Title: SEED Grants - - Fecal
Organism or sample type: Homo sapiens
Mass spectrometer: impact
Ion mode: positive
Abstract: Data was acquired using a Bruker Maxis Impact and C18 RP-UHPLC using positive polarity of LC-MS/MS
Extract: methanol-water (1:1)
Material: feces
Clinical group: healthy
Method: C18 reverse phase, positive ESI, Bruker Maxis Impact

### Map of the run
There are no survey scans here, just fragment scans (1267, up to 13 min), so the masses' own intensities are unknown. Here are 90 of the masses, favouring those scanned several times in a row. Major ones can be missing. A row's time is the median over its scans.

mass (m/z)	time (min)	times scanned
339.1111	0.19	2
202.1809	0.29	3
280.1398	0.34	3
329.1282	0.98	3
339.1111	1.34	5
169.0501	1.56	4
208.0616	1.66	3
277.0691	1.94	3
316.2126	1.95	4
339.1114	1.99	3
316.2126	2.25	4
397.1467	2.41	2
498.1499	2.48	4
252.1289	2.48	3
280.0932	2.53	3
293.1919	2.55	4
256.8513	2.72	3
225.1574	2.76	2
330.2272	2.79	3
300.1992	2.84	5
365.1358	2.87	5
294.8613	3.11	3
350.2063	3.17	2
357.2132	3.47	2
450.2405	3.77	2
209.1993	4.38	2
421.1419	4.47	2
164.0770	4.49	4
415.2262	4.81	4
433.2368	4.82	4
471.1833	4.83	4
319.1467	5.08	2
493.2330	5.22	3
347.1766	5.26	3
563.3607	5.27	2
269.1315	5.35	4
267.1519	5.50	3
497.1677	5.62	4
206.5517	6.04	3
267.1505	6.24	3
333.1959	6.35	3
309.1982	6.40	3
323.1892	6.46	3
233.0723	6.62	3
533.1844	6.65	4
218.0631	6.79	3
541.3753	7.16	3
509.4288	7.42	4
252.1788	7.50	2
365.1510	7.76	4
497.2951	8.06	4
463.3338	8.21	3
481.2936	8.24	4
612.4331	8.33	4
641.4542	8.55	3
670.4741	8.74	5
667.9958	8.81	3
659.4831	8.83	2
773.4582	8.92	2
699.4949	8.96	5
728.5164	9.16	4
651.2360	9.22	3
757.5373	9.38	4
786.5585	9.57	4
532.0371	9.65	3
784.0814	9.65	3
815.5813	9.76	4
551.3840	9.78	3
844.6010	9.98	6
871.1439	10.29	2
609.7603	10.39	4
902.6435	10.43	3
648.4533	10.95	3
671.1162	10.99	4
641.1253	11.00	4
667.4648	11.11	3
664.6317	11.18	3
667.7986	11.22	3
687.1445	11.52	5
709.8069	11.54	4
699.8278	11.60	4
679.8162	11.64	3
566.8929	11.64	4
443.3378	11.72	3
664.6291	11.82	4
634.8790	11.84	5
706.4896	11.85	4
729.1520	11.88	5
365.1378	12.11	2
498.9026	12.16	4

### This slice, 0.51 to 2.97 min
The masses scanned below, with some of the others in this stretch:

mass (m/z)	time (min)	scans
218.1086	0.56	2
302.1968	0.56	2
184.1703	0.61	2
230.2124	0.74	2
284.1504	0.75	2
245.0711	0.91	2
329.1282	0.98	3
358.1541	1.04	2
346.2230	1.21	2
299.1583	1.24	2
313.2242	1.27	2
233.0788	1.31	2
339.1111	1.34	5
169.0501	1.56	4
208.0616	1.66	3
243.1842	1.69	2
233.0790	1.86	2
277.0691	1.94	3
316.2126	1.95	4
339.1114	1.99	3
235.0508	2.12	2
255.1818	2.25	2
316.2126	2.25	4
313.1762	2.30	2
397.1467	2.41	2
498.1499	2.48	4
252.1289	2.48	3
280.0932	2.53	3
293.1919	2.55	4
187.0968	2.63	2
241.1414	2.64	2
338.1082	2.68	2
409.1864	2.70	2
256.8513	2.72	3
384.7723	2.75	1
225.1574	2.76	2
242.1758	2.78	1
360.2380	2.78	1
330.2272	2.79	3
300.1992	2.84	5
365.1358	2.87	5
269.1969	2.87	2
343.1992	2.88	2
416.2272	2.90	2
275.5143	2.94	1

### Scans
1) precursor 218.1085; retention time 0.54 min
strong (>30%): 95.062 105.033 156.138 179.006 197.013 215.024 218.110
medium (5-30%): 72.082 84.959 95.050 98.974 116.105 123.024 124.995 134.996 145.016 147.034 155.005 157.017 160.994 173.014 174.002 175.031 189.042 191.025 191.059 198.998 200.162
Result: Low-mass fragments fit 95.062 C5H7N2+, 72.082 C4H10N+. Formula: undetermined. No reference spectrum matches.

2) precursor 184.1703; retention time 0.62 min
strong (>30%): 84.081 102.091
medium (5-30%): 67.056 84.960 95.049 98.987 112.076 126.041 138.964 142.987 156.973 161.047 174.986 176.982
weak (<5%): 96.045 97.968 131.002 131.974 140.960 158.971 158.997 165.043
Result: C11H22NO+; most likely C11H21NO as [M+H]+. No structure assigned. Confidence 0.85.
Annotated peaks:
  67.056: C5H7+
  84.081: C5H10N+
  95.049: C6H7O+
  102.091: C5H12NO+
  112.076: C6H10NO+

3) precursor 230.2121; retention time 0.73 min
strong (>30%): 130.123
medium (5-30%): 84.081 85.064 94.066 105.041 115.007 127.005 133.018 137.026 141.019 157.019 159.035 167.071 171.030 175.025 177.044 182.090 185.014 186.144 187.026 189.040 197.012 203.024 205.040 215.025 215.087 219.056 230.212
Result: Ion formula probably C13H28NO2+. Much of the strong signal is not assigned to this ion.

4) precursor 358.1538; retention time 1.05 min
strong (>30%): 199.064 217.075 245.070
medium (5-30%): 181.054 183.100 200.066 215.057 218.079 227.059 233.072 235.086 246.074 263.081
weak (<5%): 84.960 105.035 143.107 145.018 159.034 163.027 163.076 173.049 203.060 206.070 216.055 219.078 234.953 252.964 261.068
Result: Tentative formulas, best first: C20H21N3NaO2+ 0.09. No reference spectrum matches.

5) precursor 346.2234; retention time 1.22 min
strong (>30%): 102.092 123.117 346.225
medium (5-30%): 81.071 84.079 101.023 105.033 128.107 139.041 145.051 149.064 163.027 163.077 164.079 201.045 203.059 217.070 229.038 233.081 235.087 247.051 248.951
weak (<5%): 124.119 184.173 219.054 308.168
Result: C17H32NO6+; most likely C17H31NO6 as [M+H]+. No structure assigned. Confidence 0.86.
Structure candidates for C17H31NO6 [M+H]+, most likely first:
  CC1(C)CC(OC(=O)CCC(=O)OCCO)CC(C)(C)N1CCO (in silico) 0.14
  CC1(C)CC(OCCOC(=O)CCC(=O)O)CC(C)(C)N1CCO (in silico) 0.04
  other 0.82
Annotated peaks:
  81.071: C6H9+
  84.079: C5H10N+
  101.023: C4H5O3+
  102.092: C5H12NO+
  105.033: C7H5O+
  123.117: C9H15+
  128.107: C7H14NO+
  139.041: C7H7O3+
  145.051: C6H9O4+
  163.077: C10H11O2+
  217.070: C9H13O6+
  346.225: precursor

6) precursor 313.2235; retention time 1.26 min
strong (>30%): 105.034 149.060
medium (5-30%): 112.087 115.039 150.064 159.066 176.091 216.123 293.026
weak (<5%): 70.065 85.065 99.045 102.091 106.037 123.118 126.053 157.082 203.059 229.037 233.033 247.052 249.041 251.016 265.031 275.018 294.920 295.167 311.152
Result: Tentative formulas, best first: C15H29N4O3+ 0.18. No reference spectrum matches.

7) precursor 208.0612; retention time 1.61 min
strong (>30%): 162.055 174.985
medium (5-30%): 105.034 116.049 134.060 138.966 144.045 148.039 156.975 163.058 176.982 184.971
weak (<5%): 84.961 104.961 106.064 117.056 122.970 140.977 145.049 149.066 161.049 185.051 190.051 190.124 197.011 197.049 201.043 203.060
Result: C10H10NO4+; most likely C10H9NO4 as [M+H]+. No structure assigned. Confidence 0.93. Class: Indoles and derivatives. A better scan would help confirm this.
Structure candidates for C10H9NO4 [M+H]+, most likely first:
  2-(7-hydroxy-2-oxo-1,3-dihydroindol-3-yl)acetic acid, O=C(O)CC1C(=O)Nc2c(O)cccc21 0.12
  2-(6-hydroxy-2-oxo-1,3-dihydroindol-3-yl)acetic acid, O=C(O)CC1C(=O)Nc2cc(O)ccc21 0.04
  2-(5-hydroxy-2-oxo-1,3-dihydroindol-3-yl)acetic acid, O=C(O)CC1C(=O)Nc2ccc(O)cc21 (in silico) 0.03
  other 0.81
Annotated peaks:
  105.034: C7H5O+
  116.049: C8H6N+
  134.060: C8H8NO+
  144.045: C9H6NO+
  148.039: C8H6NO2+
  162.055: C9H8NO2+

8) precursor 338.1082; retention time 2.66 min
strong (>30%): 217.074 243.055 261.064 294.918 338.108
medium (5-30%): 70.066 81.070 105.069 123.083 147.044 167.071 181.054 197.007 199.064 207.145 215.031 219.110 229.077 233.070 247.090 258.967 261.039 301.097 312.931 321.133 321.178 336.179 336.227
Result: Low-mass fragments fit 70.066 C4H8N+. Formula: undetermined. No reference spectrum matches.

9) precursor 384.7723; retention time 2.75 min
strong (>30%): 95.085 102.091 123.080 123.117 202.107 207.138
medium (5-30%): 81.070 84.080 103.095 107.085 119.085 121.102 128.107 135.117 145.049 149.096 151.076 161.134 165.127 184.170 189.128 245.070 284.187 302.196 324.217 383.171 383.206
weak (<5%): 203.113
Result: Low-mass fragments fit 121.102 C9H13+, 84.080 C5H10N+. Formula: undetermined. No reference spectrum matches.

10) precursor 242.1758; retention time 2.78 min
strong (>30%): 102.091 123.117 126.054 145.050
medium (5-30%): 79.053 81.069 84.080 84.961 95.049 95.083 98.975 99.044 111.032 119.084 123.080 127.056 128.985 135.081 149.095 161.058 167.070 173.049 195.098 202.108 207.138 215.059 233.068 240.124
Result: Losses from the precursor: H2O + NH3 to 207.138. Low-mass fragments fit 84.080 C5H10N+. Tentative formulas, best first: C13H24NO3+ 0.33. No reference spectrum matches.

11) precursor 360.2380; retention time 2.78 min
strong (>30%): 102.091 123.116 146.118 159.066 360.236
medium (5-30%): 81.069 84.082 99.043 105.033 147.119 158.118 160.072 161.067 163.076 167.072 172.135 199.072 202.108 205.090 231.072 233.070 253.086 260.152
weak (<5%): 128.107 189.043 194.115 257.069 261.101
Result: Tentative formulas, best first: C18H34NO6+ 0.66. Assuming C18H34NO6+: assigned ions: 260.152 C12H22NO5+, 202.108 C9H16NO4+, 172.135 C9H18NO2+, 167.072 C9H11O3+, 163.076 C10H11O2+, 159.066 C7H11O4+, 158.118 C8H16NO2+, 146.118 C7H16NO2+, 128.107 C7H14NO+, 123.116 C9H15+, 105.033 C7H5O+, 102.091 C5H12NO+, 99.043 C5H7O2+, 84.082 C5H10N+, 81.069 C6H9+. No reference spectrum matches.

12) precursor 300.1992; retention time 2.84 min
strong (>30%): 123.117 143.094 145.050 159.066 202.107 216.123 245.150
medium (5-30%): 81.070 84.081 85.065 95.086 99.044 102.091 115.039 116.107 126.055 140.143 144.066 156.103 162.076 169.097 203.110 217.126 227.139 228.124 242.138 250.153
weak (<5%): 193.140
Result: Low-mass fragments fit 140.143 C9H18N+, 84.081 C5H10N+. Formula: undetermined. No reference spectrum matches.

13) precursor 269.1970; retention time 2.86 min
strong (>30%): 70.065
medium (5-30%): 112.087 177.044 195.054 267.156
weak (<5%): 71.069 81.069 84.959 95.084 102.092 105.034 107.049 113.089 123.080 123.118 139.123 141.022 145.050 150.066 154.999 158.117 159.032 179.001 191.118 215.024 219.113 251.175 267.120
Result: Low-mass fragments fit 70.065 C4H8N+. Tentative formulas, best first: C13H25N4O2+ 0.12. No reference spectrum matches.

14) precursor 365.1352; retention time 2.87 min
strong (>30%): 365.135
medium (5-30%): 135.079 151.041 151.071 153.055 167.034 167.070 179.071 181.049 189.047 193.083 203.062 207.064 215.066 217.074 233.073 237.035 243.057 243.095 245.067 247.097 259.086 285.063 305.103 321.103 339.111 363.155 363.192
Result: Composition C20H22NaO5+; not identified further. This ion alone may not settle the call.

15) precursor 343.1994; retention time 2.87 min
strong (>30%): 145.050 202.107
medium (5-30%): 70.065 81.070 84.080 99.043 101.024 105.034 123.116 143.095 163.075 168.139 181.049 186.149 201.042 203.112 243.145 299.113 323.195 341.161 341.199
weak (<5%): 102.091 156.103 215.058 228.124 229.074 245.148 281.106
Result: Low-mass fragments fit 84.080 C5H10N+, 70.065 C4H8N+. Formula: undetermined. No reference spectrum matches.

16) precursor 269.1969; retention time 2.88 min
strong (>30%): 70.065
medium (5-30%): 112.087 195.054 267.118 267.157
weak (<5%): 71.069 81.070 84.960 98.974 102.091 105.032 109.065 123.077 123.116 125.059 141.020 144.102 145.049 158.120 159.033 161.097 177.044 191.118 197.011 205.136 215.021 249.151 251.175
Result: Low-mass fragments fit 70.065 C4H8N+. Tentative formulas, best first: C13H25N4O2+ 0.10. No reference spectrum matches.

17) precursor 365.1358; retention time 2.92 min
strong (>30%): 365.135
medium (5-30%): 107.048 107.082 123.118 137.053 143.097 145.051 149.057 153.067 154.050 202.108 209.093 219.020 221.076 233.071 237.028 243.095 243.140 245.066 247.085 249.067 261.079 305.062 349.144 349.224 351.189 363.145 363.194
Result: Ion formula probably C20H22NaO5+. This ion alone may not settle the call.

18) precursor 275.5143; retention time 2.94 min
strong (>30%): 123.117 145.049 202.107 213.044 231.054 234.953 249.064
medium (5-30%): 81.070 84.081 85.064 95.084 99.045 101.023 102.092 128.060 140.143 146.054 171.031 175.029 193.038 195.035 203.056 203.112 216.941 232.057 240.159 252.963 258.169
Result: Likely inorganic or metal-containing ion. A better scan would help confirm this. Confidence 0.72.

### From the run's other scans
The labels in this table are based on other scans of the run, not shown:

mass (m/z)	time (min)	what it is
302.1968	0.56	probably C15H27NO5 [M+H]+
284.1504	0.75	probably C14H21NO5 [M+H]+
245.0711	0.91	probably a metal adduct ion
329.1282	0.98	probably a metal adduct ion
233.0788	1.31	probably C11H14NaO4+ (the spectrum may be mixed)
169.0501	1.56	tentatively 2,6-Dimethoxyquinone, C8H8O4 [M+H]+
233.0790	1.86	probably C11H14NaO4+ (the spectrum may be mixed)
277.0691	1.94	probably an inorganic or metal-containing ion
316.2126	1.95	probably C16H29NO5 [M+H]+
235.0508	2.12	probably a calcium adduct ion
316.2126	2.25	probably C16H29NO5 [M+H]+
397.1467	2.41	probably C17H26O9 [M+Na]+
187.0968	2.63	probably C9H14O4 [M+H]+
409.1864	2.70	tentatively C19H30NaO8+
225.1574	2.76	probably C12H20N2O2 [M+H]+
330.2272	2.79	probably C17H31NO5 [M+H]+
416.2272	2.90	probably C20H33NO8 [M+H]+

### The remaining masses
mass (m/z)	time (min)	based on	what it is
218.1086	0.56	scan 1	unlabelled
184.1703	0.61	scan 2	probably C11H21NO [M+H]+
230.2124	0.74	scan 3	tentatively C13H28NO2+ (the spectrum may be mixed)
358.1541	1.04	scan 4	unlabelled
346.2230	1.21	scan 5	probably C17H31NO6 [M+H]+
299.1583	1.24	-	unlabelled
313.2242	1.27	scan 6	unlabelled
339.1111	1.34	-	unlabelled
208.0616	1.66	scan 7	probably C10H9NO4 [M+H]+
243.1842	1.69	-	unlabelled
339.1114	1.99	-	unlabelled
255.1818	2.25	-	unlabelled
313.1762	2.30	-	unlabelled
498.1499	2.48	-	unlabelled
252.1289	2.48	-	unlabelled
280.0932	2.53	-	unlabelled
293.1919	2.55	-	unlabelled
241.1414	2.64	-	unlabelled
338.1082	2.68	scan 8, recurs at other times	unlabelled (perhaps background, or a peak's tail)
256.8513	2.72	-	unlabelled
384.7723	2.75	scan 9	unlabelled
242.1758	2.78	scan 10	unlabelled
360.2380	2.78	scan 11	unlabelled
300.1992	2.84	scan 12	unlabelled
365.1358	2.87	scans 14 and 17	probably C20H22NaO5+
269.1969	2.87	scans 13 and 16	unlabelled
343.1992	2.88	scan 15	unlabelled
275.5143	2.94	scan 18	probably an inorganic or metal-containing ion